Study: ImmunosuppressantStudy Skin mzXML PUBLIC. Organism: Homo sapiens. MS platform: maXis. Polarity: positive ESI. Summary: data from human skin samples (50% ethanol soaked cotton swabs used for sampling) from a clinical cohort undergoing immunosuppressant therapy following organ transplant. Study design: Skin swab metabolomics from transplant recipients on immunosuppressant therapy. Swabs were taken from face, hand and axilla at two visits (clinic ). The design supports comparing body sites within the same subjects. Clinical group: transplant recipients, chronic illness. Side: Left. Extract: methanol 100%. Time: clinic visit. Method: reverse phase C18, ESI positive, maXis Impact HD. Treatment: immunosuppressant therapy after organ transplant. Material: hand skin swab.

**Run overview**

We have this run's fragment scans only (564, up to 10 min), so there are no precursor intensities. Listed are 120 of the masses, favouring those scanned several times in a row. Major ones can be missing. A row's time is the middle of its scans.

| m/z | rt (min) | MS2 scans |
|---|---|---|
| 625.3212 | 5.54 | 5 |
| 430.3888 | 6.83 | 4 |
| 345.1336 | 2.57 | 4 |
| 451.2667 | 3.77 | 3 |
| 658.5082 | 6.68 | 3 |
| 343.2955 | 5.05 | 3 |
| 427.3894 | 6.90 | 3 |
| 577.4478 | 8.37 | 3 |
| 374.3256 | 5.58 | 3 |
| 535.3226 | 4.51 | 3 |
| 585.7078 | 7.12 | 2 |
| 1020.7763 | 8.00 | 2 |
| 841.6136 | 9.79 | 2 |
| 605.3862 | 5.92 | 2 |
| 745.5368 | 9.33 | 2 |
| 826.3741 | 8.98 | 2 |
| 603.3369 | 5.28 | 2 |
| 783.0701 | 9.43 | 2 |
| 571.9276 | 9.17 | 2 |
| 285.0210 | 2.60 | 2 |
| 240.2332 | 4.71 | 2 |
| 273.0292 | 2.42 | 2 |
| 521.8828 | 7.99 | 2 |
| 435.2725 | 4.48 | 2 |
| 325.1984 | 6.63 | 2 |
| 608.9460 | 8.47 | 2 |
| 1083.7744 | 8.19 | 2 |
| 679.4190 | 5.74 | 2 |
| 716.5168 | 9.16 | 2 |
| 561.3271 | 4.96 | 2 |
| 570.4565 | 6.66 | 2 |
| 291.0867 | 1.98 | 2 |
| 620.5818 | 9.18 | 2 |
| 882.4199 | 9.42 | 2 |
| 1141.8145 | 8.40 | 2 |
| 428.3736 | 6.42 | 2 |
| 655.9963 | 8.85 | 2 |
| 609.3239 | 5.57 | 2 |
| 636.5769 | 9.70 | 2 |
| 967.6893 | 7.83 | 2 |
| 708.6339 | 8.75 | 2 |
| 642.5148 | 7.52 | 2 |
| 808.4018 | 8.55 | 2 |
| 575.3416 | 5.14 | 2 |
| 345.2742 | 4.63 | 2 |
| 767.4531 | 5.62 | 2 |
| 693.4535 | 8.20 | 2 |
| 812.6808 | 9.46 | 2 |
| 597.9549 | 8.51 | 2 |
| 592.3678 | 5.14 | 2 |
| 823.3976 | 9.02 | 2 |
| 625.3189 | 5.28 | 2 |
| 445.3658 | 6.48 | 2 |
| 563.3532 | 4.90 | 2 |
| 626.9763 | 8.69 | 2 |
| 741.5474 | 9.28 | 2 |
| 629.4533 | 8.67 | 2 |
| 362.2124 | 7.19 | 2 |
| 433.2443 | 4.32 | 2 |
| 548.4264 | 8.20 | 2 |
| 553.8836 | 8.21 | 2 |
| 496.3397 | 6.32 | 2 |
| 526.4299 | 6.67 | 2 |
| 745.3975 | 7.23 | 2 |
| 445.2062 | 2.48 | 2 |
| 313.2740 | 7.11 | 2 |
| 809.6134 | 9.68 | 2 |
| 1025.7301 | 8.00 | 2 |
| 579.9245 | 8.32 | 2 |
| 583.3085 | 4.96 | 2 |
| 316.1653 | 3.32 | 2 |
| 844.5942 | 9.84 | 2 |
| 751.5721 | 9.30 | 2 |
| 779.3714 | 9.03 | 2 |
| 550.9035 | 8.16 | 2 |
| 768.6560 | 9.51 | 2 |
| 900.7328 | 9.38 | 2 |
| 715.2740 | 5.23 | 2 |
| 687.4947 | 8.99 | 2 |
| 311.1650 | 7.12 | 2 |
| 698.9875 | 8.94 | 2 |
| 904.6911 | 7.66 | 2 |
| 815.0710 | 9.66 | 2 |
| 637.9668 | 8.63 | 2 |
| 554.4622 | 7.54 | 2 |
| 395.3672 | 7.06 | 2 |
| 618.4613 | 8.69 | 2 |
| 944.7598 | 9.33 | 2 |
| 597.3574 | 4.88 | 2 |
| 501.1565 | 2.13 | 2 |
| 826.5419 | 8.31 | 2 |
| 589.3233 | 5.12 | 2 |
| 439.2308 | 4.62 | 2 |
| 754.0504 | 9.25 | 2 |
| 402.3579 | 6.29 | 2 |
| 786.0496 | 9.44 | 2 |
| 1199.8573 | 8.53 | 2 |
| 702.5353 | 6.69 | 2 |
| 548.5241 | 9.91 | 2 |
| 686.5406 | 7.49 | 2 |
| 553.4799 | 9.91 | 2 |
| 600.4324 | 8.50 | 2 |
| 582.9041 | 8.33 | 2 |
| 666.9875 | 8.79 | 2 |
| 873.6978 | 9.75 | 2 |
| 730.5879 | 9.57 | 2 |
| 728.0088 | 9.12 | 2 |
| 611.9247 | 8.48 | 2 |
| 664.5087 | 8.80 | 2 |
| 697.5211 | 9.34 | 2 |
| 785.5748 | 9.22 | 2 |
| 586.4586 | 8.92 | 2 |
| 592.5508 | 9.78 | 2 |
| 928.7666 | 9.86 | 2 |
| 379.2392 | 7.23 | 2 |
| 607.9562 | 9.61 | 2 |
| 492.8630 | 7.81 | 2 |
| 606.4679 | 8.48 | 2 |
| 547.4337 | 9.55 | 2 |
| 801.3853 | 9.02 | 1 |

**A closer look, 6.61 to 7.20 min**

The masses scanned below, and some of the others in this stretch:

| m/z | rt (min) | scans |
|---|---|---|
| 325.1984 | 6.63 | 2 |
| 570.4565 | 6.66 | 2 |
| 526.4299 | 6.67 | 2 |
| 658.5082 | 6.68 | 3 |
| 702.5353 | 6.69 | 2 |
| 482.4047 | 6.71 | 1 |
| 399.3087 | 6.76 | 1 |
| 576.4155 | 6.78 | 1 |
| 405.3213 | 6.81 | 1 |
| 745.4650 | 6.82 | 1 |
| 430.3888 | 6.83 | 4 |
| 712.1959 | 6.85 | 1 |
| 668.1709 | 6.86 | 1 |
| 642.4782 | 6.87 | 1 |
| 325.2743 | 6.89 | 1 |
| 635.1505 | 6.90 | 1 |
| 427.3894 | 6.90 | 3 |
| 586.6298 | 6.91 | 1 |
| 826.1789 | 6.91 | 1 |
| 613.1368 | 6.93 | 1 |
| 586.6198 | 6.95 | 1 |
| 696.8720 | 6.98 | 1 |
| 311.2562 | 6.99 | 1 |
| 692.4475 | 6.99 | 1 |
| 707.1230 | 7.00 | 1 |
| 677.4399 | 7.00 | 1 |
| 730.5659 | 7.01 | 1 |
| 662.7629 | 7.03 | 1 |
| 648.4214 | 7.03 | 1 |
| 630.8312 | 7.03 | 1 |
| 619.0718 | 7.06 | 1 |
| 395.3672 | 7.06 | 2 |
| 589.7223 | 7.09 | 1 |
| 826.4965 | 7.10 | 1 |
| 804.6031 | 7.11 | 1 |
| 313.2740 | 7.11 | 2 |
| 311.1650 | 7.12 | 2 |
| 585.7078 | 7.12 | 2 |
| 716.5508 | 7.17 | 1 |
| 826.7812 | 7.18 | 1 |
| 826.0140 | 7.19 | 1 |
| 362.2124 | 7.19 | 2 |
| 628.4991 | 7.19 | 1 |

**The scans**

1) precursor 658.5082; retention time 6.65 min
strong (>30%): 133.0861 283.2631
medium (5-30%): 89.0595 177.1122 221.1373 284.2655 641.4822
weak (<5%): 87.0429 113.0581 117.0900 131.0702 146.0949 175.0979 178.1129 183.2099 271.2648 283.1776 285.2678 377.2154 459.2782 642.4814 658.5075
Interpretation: Ion C33H72NO11+, likely [M+NH4]+ of C33H68O11; structure open. Class: Organooxygen compounds.
Peak assignments: 658.5075 = C33H72NO11+ (precursor); 641.4822 = C33H69O11+ (loss of NH3); 459.2782 = C20H43O11+ (loss of C13H29N); 221.1373 = C10H21O5+; 89.0595 = C4H9O2+
Ranked candidates for C33H68O11 [M+NH4]+: 0.49 C13-Alcohol-10-ethoxylate, CCCCCCCCCCCCCOCCOCCOCCOCCOCCOCCOCCOCCOCCOCCO; 0.06 CC(C)CCCCCCCCCCOCCOCCOCCOCCOCCOCCOCCOCCOCCOCCO; 0.45 other

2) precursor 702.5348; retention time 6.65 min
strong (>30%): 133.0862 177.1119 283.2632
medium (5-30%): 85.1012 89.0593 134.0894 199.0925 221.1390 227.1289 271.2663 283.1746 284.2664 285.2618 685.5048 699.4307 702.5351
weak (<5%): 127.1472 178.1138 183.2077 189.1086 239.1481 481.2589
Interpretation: [M+NH4]+ of C35H72O12; a weak lead is CCCCCCCCCCCCCOCCOCCOCCOCCOCCOCCOCCOCCOCCOCCOCCO or something close to it. Class: Organooxygen compounds.
Peak assignments: 702.5351 = C35H76NO12+ (precursor); 283.1746 = C12H27O7+; 239.1481 = C10H23O6+; 227.1289 = C12H19O4+; 221.1390 = C10H21O5+; 127.1472 = C9H19+; 89.0593 = C4H9O2+; 85.1012 = C6H13+
Ranked candidates for C35H72O12 [M+NH4]+: 0.39 CCCCCCCCCCCCCOCCOCCOCCOCCOCCOCCOCCOCCOCCOCCOCCO; 0.07 CC(C)CCCCCCCCCCOCCOCCOCCOCCOCCOCCOCCOCCOCCOCCOCCO; 0.54 other

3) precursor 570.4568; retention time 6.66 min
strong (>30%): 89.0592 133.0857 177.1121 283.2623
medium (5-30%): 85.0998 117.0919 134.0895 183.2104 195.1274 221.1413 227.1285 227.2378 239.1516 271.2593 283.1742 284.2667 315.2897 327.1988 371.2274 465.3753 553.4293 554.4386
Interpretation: Ion C29H64NO9+, likely [M+NH4]+ of C29H60O9; structure open. Class: Organooxygen compounds.
Peak assignments: 553.4293 = C29H61O9+ (loss of NH3); 371.2274 = C16H35O9+ (loss of C13H29N); 283.1742 = C12H27O7+; 227.2378 = C15H31O+; 227.1285 = C12H19O4+; 183.2104 = C13H27+; 117.0919 = C6H13O2+; 89.0592 = C4H9O2+
Ranked candidates for C29H60O9 [M+NH4]+: 0.11 CCCCCCCCCCCCCOCCOCCOCCOCCOCCOCCOCCOCCO; 0.05 CC(C)CCCCCCCCCCOCCOCCOCCOCCOCCOCCOCCOCCO; 0.84 other

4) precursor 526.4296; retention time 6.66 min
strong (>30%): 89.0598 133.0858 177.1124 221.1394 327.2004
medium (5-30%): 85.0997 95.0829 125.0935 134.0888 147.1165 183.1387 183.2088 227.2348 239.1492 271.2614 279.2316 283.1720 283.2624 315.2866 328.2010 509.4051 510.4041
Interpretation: Best ion formula, uncertain: C27H60NO8+. This scan alone may not settle the call.
Peak assignments: 509.4051 = C27H57O8+ (loss of NH3); 327.2004 = C14H31O8+ (loss of C13H29N); 279.2316 = C18H31O2+; 239.1492 = C10H23O6+; 183.1387 = C11H19O2+; 147.1165 = C11H15+

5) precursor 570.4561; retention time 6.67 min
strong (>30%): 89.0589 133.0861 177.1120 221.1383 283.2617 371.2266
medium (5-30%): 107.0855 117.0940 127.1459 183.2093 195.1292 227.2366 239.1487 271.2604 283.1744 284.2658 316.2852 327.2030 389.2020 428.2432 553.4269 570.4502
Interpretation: Ion C29H64NO9+, likely [M+NH4]+ of C29H60O9; structure open. Class: Organooxygen compounds.
Peak assignments: 371.2266 = C16H35O9+ (loss of C13H29N); 327.2030 = C14H31O8+; 283.1744 = C12H27O7+; 239.1487 = C10H23O6+; 227.2366 = C15H31O+; 221.1383 = C10H21O5+; 107.0855 = C8H11+; 89.0589 = C4H9O2+
Ranked candidates for C29H60O9 [M+NH4]+: 0.11 CCCCCCCCCCCCCOCCOCCOCCOCCOCCOCCOCCOCCO; 0.05 CC(C)CCCCCCCCCCOCCOCCOCCOCCOCCOCCOCCOCCO; 0.84 other

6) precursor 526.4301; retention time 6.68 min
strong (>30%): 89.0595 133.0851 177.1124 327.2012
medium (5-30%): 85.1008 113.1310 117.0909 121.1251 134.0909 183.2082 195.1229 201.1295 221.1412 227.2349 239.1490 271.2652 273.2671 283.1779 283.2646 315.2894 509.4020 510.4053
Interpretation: Best ion formula, uncertain: C27H60NO8+. Class: Organooxygen compounds.
Peak assignments: 509.4020 = C27H57O8+ (loss of NH3); 327.2012 = C14H31O8+ (loss of C13H29N); 239.1490 = C10H23O6+; 195.1229 = C8H19O5+; 117.0909 = C6H13O2+; 85.1008 = C6H13+

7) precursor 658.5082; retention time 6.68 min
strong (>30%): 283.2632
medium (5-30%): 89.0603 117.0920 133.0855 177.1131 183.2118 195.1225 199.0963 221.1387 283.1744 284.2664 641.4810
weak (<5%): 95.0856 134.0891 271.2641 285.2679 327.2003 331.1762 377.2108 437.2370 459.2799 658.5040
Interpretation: Ion C33H72NO11+, likely [M+NH4]+ of C33H68O11; structure open. Class: Organooxygen compounds.
Peak assignments: 658.5040 = C33H72NO11+ (precursor); 641.4810 = C33H69O11+ (loss of NH3); 459.2799 = C20H43O11+ (loss of C13H29N); 331.1762 = C16H27O7+; 327.2003 = C14H31O8+; 283.1744 = C12H27O7+; 271.2641 = C17H35O2+; 221.1387 = C10H21O5+; 199.0963 = C10H15O4+; 195.1225 = C8H19O5+; 183.2118 = C13H27+; 117.0920 = C6H13O2+; 95.0856 = C7H11+; 89.0603 = C4H9O2+
Ranked candidates for C33H68O11 [M+NH4]+: 0.49 C13-Alcohol-10-ethoxylate, CCCCCCCCCCCCCOCCOCCOCCOCCOCCOCCOCCOCCOCCOCCO; 0.06 CC(C)CCCCCCCCCCOCCOCCOCCOCCOCCOCCOCCOCCOCCOCCO; 0.45 other

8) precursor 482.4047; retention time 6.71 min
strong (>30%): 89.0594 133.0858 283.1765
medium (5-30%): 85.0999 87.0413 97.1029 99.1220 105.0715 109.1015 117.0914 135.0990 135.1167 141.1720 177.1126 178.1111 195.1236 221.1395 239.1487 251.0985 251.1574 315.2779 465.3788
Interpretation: Ion C25H56NO7+, likely [M+NH4]+ of C25H52O7; structure open. Class: Organooxygen compounds. This scan alone may not settle the call.
Peak assignments: 465.3788 = C25H53O7+ (loss of NH3); 283.1765 = C12H27O7+ (loss of C13H29N); 239.1487 = C10H23O6+; 195.1236 = C8H19O5+; 135.1167 = C10H15+; 117.0914 = C6H13O2+; 109.1015 = C8H13+

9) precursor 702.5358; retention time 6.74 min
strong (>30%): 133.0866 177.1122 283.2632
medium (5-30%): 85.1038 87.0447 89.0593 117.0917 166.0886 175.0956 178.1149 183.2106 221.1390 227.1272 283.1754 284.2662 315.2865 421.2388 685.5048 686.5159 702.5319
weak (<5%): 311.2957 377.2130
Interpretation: [M+NH4]+ of C35H72O12; a weak lead is CCCCCCCCCCCCCOCCOCCOCCOCCOCCOCCOCCOCCOCCOCCOCCO or something close to it. Class: Organooxygen compounds.
Peak assignments: 702.5319 = C35H76NO12+ (precursor); 311.2957 = C20H39O2+; 283.1754 = C12H27O7+; 227.1272 = C12H19O4+; 221.1390 = C10H21O5+; 183.2106 = C13H27+; 175.0956 = C8H15O4+; 117.0917 = C6H13O2+; 89.0593 = C4H9O2+; 87.0447 = C4H7O2+
Ranked candidates for C35H72O12 [M+NH4]+: 0.39 CCCCCCCCCCCCCOCCOCCOCCOCCOCCOCCOCCOCCOCCOCCOCCO; 0.07 CC(C)CCCCCCCCCCOCCOCCOCCOCCOCCOCCOCCOCCOCCOCCOCCO; 0.54 other

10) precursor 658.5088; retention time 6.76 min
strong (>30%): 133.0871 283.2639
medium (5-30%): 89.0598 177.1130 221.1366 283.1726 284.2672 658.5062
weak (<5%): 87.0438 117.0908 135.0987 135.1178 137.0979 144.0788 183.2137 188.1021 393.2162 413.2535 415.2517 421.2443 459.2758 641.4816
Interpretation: Ion C33H72NO11+, likely [M+NH4]+ of C33H68O11; structure open. This scan alone may not settle the call.
Peak assignments: 658.5062 = C33H72NO11+ (precursor); 415.2517 = C18H39O10+; 117.0908 = C6H13O2+; 89.0598 = C4H9O2+; 87.0438 = C4H7O2+
Ranked candidates for C33H68O11 [M+NH4]+: 0.39 C13-Alcohol-10-ethoxylate, CCCCCCCCCCCCCOCCOCCOCCOCCOCCOCCOCCOCCOCCOCCO; 0.61 other

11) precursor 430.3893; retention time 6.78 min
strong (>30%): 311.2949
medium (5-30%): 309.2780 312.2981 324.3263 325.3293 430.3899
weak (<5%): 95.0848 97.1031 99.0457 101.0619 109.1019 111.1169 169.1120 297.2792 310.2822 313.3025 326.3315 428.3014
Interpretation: [M]+ of C25H52NO4; a weak lead is bis(2-hydroxyethyl)-methyl-(2-octadecanoyloxyethyl)azanium, CCCCCCCCCCCCCCCCCC(=O)OCC[N+](C)(CCO)CCO or something close to it. This scan alone may not settle the call.
Peak assignments: 430.3899 = C25H52NO4+ (precursor); 324.3263 = C21H42NO+ (loss of C4H10O3); 311.2949 = C20H39O2+ (loss of C5H13NO2)

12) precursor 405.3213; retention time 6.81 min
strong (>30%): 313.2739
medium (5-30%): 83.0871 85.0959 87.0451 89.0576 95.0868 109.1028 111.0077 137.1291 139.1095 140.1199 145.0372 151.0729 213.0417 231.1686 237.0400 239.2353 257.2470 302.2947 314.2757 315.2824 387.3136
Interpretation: Fragments with one fitting formula: 111.0077 C5H3O3+, 87.0451 C4H7O2+. Ranked ion formulas (unconfirmed): C22H45O6+, score 0.32.

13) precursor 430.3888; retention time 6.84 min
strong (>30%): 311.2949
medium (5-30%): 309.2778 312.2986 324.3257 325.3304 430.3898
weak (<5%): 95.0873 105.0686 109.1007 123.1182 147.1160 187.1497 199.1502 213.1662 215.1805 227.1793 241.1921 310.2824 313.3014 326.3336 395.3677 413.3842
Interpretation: [M]+ of C25H52NO4; a weak lead is bis(2-hydroxyethyl)-methyl-(2-octadecanoyloxyethyl)azanium, CCCCCCCCCCCCCCCCCC(=O)OCC[N+](C)(CCO)CCO or something close to it.
Peak assignments: 430.3898 = C25H52NO4+ (precursor); 324.3257 = C21H42NO+ (loss of C4H10O3); 311.2949 = C20H39O2+ (loss of C5H13NO2)

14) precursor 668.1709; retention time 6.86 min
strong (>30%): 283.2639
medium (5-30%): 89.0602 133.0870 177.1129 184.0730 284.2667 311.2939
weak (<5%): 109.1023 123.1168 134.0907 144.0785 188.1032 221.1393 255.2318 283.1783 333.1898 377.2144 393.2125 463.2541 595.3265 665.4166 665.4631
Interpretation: Fragments with one fitting formula: 89.0602 C4H9O2+.

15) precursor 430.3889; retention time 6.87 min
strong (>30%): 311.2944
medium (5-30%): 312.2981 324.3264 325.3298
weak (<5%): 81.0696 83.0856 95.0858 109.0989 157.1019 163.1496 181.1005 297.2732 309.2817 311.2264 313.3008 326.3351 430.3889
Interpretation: [M]+ of C25H52NO4; a weak lead is bis(2-hydroxyethyl)-methyl-(2-octadecanoyloxyethyl)azanium, CCCCCCCCCCCCCCCCCC(=O)OCC[N+](C)(CCO)CCO or something close to it.
Peak assignments: 430.3889 = C25H52NO4+ (precursor); 324.3264 = C21H42NO+ (loss of C4H10O3); 311.2944 = C20H39O2+ (loss of C5H13NO2)

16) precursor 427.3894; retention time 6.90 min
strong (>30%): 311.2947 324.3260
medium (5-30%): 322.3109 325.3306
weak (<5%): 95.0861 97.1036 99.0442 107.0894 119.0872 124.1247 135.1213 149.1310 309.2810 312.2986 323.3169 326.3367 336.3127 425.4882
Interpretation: [M+H]+ of C25H50N2O3; a weak lead is carboxymethyl-dimethyl-[3-(octadecanoylamino)propyl]azanium, CCCCCCCCCCCCCCCCCC(=O)NCCC[N+](C)(C)CC(=O)[O-] or something close to it.
Peak assignments: 324.3260 = C21H42NO+ (loss of C4H9NO2); 322.3109 = C21H40NO+ (loss of C4H11NO2); 311.2947 = C20H39O2+ (loss of C5H12N2O)

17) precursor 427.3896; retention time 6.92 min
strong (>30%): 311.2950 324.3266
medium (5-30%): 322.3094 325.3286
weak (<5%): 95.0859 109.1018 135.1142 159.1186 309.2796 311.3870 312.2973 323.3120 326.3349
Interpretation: [M+H]+ of C25H50N2O3; a weak lead is carboxymethyl-dimethyl-[3-(octadecanoylamino)propyl]azanium, CCCCCCCCCCCCCCCCCC(=O)NCCC[N+](C)(C)CC(=O)[O-] or something close to it.
Peak assignments: 324.3266 = C21H42NO+ (loss of C4H9NO2); 322.3094 = C21H40NO+ (loss of C4H11NO2); 311.2950 = C20H39O2+ (loss of C5H12N2O)

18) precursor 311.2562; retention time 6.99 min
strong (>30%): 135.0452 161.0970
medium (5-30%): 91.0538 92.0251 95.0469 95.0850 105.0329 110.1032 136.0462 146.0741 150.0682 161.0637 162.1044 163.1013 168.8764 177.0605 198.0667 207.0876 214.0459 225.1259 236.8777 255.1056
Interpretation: Fragments with one fitting formula: 95.0850 C7H11+, 91.0538 C7H7+.

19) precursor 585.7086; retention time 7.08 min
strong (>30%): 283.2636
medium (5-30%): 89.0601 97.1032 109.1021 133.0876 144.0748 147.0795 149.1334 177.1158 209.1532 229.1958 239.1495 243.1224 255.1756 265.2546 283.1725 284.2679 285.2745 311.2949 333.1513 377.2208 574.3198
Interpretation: Fragments with one fitting formula: 149.1334 C11H17+, 109.1021 C8H13+, 89.0601 C4H9O2+.

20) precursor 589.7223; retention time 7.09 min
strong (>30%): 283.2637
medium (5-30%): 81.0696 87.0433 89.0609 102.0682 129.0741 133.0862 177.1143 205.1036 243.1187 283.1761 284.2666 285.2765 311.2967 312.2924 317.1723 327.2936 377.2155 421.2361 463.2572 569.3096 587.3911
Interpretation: Fragments with one fitting formula: 87.0433 C4H7O2+, 81.0696 C6H9+.

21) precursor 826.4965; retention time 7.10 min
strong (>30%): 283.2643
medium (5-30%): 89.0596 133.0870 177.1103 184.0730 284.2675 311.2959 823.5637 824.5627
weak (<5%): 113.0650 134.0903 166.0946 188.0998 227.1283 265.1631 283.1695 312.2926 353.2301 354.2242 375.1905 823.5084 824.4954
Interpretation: Fragments with one fitting formula: 89.0596 C4H9O2+.

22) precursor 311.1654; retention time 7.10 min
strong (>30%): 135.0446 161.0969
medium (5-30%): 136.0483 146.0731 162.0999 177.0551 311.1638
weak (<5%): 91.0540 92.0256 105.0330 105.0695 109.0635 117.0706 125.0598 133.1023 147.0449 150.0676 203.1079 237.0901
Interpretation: Level 2: Avobenzone | C20H22O3 | [M+H]+ | COc1ccc(C(=O)CC(=O)c2ccc(C(C)(C)C)cc2)cc1 No standard was run, so an isomer is possible. Class: Phenylpropanoids and polyketides / Linear 1,3-diarylpropanoids.
Peak assignments: 311.1638 = C20H23O3+ (precursor); 177.0551 = C10H9O3+ (*C(=O)CC(=O)c1ccc(OC)cc1); 161.0969 = C11H13O+ (*C(=O)c1ccc(C(C)(C)C)cc1); 135.0446 = C8H7O2+ methylenedioxybenzyl or methoxybenzoyl; 117.0706 = C9H9+ (loss of C11H14O3); 105.0330 = C7H5O+ benzoyl

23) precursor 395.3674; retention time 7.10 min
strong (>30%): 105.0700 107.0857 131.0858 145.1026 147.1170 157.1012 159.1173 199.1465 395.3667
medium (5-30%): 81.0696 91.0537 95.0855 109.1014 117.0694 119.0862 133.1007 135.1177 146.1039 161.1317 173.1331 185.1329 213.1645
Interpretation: Best ion formula, uncertain: C29H47+. Class: Steroids and steroid derivatives.
Peak assignments: 395.3667 = C29H47+ (precursor); 213.1645 = C16H21+ (loss of C13H26); 185.1329 = C14H17+; 173.1331 = C13H17+; 161.1317 = C12H17+; 159.1173 = C12H15+; 157.1012 = C12H13+; 147.1170 = C11H15+; 135.1177 = C10H15+; 131.0858 = C10H11+; 119.0862 = C9H11+; 117.0694 = C9H9+; 109.1014 = C8H13+; 107.0857 = C8H11+; 105.0700 = C8H9+; 95.0855 = C7H11+; 91.0537 = C7H7+; 81.0696 = C6H9+
Ranked candidates: 0.19 Ikshusterol, CCC(CCC(C)C1CCC2C3C(O)C=C4CC(O)CCC4(C)C3CCC12C)C(C)C as [M+H-2H2O]+; 0.04 Stigmast-4-ene-3,6-diol, CCC(CCC(C)C1CCC2C3CC(O)C4=CC(O)CCC4(C)C3CCC12C)C(C)C as [M+H-2H2O]+; 0.04 CCC(CCC(C)C1CCC2C3C=CC4=CC=CCC4(C)C3CCC12C)C(C)C as [M+H]+; 0.73 other

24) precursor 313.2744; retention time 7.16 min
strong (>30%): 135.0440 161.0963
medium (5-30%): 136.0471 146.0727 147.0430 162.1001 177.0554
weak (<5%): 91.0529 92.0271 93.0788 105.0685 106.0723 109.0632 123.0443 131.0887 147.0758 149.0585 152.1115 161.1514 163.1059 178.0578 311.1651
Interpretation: Best ion formula, uncertain: C19H37O3+. This scan alone may not settle the call.

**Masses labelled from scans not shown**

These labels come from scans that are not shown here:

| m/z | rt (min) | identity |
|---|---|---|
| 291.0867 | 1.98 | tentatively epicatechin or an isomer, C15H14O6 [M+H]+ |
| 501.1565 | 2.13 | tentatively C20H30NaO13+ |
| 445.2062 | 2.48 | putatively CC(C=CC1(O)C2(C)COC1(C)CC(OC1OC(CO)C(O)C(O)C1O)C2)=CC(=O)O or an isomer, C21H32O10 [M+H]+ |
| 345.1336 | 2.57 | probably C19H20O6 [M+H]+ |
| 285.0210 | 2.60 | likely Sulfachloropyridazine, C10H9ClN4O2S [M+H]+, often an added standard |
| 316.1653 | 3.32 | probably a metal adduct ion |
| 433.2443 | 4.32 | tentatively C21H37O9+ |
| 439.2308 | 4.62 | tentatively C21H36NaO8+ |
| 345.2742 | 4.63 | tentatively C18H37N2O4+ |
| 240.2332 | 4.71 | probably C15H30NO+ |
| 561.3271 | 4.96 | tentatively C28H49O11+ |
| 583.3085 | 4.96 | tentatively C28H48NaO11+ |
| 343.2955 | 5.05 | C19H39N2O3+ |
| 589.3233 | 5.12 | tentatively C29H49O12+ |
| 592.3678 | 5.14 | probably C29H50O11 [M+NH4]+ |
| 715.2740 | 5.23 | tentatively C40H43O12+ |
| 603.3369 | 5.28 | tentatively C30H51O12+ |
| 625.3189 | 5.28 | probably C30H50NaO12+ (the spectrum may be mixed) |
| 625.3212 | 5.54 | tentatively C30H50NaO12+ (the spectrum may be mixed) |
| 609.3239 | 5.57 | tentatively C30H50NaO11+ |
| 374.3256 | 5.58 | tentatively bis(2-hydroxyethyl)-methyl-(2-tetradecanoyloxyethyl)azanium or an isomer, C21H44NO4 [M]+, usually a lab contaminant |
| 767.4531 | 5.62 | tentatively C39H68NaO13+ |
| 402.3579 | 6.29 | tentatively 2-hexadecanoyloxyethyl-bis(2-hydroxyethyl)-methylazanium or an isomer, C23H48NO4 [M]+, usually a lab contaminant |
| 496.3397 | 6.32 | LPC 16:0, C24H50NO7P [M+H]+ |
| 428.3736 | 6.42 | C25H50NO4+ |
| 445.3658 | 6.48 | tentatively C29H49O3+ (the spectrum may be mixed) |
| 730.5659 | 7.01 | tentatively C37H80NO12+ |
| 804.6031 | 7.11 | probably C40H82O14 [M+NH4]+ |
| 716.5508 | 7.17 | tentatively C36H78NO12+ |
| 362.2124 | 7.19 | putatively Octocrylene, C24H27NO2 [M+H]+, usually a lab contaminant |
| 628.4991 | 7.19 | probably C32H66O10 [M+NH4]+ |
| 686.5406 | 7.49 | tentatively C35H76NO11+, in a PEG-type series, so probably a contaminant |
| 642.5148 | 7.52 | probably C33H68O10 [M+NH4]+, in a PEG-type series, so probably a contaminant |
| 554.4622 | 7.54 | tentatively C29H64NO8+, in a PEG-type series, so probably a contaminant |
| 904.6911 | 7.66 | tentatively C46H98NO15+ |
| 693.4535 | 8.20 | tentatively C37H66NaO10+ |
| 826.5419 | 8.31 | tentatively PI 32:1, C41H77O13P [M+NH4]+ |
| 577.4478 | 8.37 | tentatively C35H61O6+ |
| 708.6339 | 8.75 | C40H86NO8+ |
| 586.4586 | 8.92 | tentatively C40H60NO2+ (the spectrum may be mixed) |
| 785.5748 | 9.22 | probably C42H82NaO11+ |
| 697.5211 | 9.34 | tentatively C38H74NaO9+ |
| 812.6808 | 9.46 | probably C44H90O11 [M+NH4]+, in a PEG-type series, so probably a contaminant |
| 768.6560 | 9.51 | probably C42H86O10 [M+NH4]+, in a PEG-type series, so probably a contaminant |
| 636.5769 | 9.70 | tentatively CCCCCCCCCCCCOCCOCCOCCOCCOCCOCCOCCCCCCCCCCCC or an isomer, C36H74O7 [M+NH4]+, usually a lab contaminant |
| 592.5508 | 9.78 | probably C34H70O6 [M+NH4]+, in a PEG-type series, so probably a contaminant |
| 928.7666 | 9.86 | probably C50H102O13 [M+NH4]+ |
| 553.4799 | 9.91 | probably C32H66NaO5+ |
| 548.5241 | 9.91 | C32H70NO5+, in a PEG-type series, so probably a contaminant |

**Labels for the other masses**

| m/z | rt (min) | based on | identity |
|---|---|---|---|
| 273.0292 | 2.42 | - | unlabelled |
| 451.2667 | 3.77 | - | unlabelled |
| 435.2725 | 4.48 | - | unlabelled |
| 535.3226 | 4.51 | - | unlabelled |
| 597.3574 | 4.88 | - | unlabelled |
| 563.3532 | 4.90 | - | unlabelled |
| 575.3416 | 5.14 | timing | probably [M+H]+ of the molecule that gives 592.3678 (C29H50O11) |
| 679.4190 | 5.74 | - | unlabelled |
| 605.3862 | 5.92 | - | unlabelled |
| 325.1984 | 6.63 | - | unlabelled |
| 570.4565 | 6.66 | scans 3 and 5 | probably C29H60O9 [M+NH4]+ |
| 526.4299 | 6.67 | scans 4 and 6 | tentatively C27H60NO8+ |
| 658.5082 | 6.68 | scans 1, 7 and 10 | probably C33H68O11 [M+NH4]+ |
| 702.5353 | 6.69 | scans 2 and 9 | tentatively CCCCCCCCCCCCCOCCOCCOCCOCCOCCOCCOCCOCCOCCOCCOCCO or an isomer, C35H72O12 [M+NH4]+, usually a lab contaminant |
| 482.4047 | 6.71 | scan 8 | probably C25H52O7 [M+NH4]+ |
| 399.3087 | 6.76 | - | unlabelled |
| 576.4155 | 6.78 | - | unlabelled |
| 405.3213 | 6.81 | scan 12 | unlabelled |
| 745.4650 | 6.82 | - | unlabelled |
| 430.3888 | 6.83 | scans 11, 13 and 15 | tentatively bis(2-hydroxyethyl)-methyl-(2-octadecanoyloxyethyl)azanium or an isomer, C25H52NO4 [M]+, usually a lab contaminant |
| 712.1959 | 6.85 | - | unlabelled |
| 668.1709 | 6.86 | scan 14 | unlabelled |
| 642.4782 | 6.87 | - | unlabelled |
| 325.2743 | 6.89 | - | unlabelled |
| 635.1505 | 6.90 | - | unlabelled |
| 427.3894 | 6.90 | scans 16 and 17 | tentatively carboxymethyl-dimethyl-[3-(octadecanoylamino)propyl]azanium or an isomer, C25H50N2O3 [M+H]+, usually a lab contaminant |
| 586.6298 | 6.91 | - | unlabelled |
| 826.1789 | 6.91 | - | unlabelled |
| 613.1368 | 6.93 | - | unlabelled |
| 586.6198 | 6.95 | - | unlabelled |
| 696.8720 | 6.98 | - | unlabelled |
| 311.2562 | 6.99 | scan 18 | unlabelled |
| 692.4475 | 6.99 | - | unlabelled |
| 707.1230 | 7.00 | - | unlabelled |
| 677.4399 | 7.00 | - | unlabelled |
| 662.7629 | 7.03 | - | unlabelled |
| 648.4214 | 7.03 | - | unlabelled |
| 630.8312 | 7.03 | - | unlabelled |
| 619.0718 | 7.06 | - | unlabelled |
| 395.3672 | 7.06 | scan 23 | tentatively C29H47+ |
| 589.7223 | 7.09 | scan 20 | unlabelled |
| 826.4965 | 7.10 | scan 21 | unlabelled |
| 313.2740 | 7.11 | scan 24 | tentatively C19H37O3+ |
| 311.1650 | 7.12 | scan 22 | putatively Avobenzone, C20H22O3 [M+H]+ |
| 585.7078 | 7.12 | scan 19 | unlabelled |
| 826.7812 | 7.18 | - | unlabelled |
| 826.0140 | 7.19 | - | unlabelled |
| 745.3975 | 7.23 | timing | probably [2M+Na]+ of the molecule that gives 362.2124 (putatively Octocrylene), usually a lab contaminant |
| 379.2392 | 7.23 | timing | probably [M+NH4]+ of the molecule that gives 362.2124 (putatively Octocrylene), usually a lab contaminant |
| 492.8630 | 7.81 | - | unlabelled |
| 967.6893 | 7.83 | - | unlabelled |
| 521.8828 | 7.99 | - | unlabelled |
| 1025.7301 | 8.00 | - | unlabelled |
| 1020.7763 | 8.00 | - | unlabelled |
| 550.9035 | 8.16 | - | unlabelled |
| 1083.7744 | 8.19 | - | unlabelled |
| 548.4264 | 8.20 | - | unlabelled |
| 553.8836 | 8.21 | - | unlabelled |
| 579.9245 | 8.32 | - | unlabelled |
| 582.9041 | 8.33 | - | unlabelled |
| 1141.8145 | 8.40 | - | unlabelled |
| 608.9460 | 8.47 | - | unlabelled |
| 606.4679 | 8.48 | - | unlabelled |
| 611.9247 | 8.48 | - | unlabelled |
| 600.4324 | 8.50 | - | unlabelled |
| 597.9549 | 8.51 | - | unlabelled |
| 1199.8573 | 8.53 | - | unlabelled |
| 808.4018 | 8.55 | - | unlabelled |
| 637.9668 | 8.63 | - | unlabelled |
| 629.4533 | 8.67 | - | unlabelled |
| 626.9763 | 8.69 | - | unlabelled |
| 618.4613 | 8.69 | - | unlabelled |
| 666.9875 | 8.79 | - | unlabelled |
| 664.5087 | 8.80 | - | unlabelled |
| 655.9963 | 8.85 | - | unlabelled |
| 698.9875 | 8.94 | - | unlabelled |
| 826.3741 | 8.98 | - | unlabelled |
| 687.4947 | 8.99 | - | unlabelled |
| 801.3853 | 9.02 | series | likely a PEG-type polymer or detergent, one of a series with steps of C2H4O |
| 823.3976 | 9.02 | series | likely a PEG-type polymer or detergent, one of a series with steps of C2H4O |
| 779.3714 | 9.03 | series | likely a PEG-type polymer or detergent, one of a series with steps of C2H4O |
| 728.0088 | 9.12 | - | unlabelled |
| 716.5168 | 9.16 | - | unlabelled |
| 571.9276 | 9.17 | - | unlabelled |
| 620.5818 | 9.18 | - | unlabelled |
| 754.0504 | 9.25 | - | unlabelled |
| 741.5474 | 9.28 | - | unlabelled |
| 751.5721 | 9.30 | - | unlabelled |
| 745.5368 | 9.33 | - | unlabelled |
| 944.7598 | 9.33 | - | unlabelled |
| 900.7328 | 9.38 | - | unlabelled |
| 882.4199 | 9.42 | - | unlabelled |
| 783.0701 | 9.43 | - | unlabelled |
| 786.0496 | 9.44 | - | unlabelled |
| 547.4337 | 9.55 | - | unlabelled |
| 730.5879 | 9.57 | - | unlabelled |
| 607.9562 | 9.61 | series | likely a PEG-type polymer or detergent, one of a series with steps of C2H4O |
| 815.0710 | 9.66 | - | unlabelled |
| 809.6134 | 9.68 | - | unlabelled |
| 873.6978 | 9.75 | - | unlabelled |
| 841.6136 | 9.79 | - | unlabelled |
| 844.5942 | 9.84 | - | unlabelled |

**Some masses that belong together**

- At 5.14 min, 2 masses probably come from one molecule, C29H50O11: 592.3678 [M+NH4]+ and 575.3416 [M+H]+.
- At 7.19 min, 3 masses probably come from one molecule, putatively Octocrylene (C24H27NO2), usually a lab contaminant: 362.2124 [M+H]+, 379.2392 [M+NH4]+ and 745.3975 [2M+Na]+.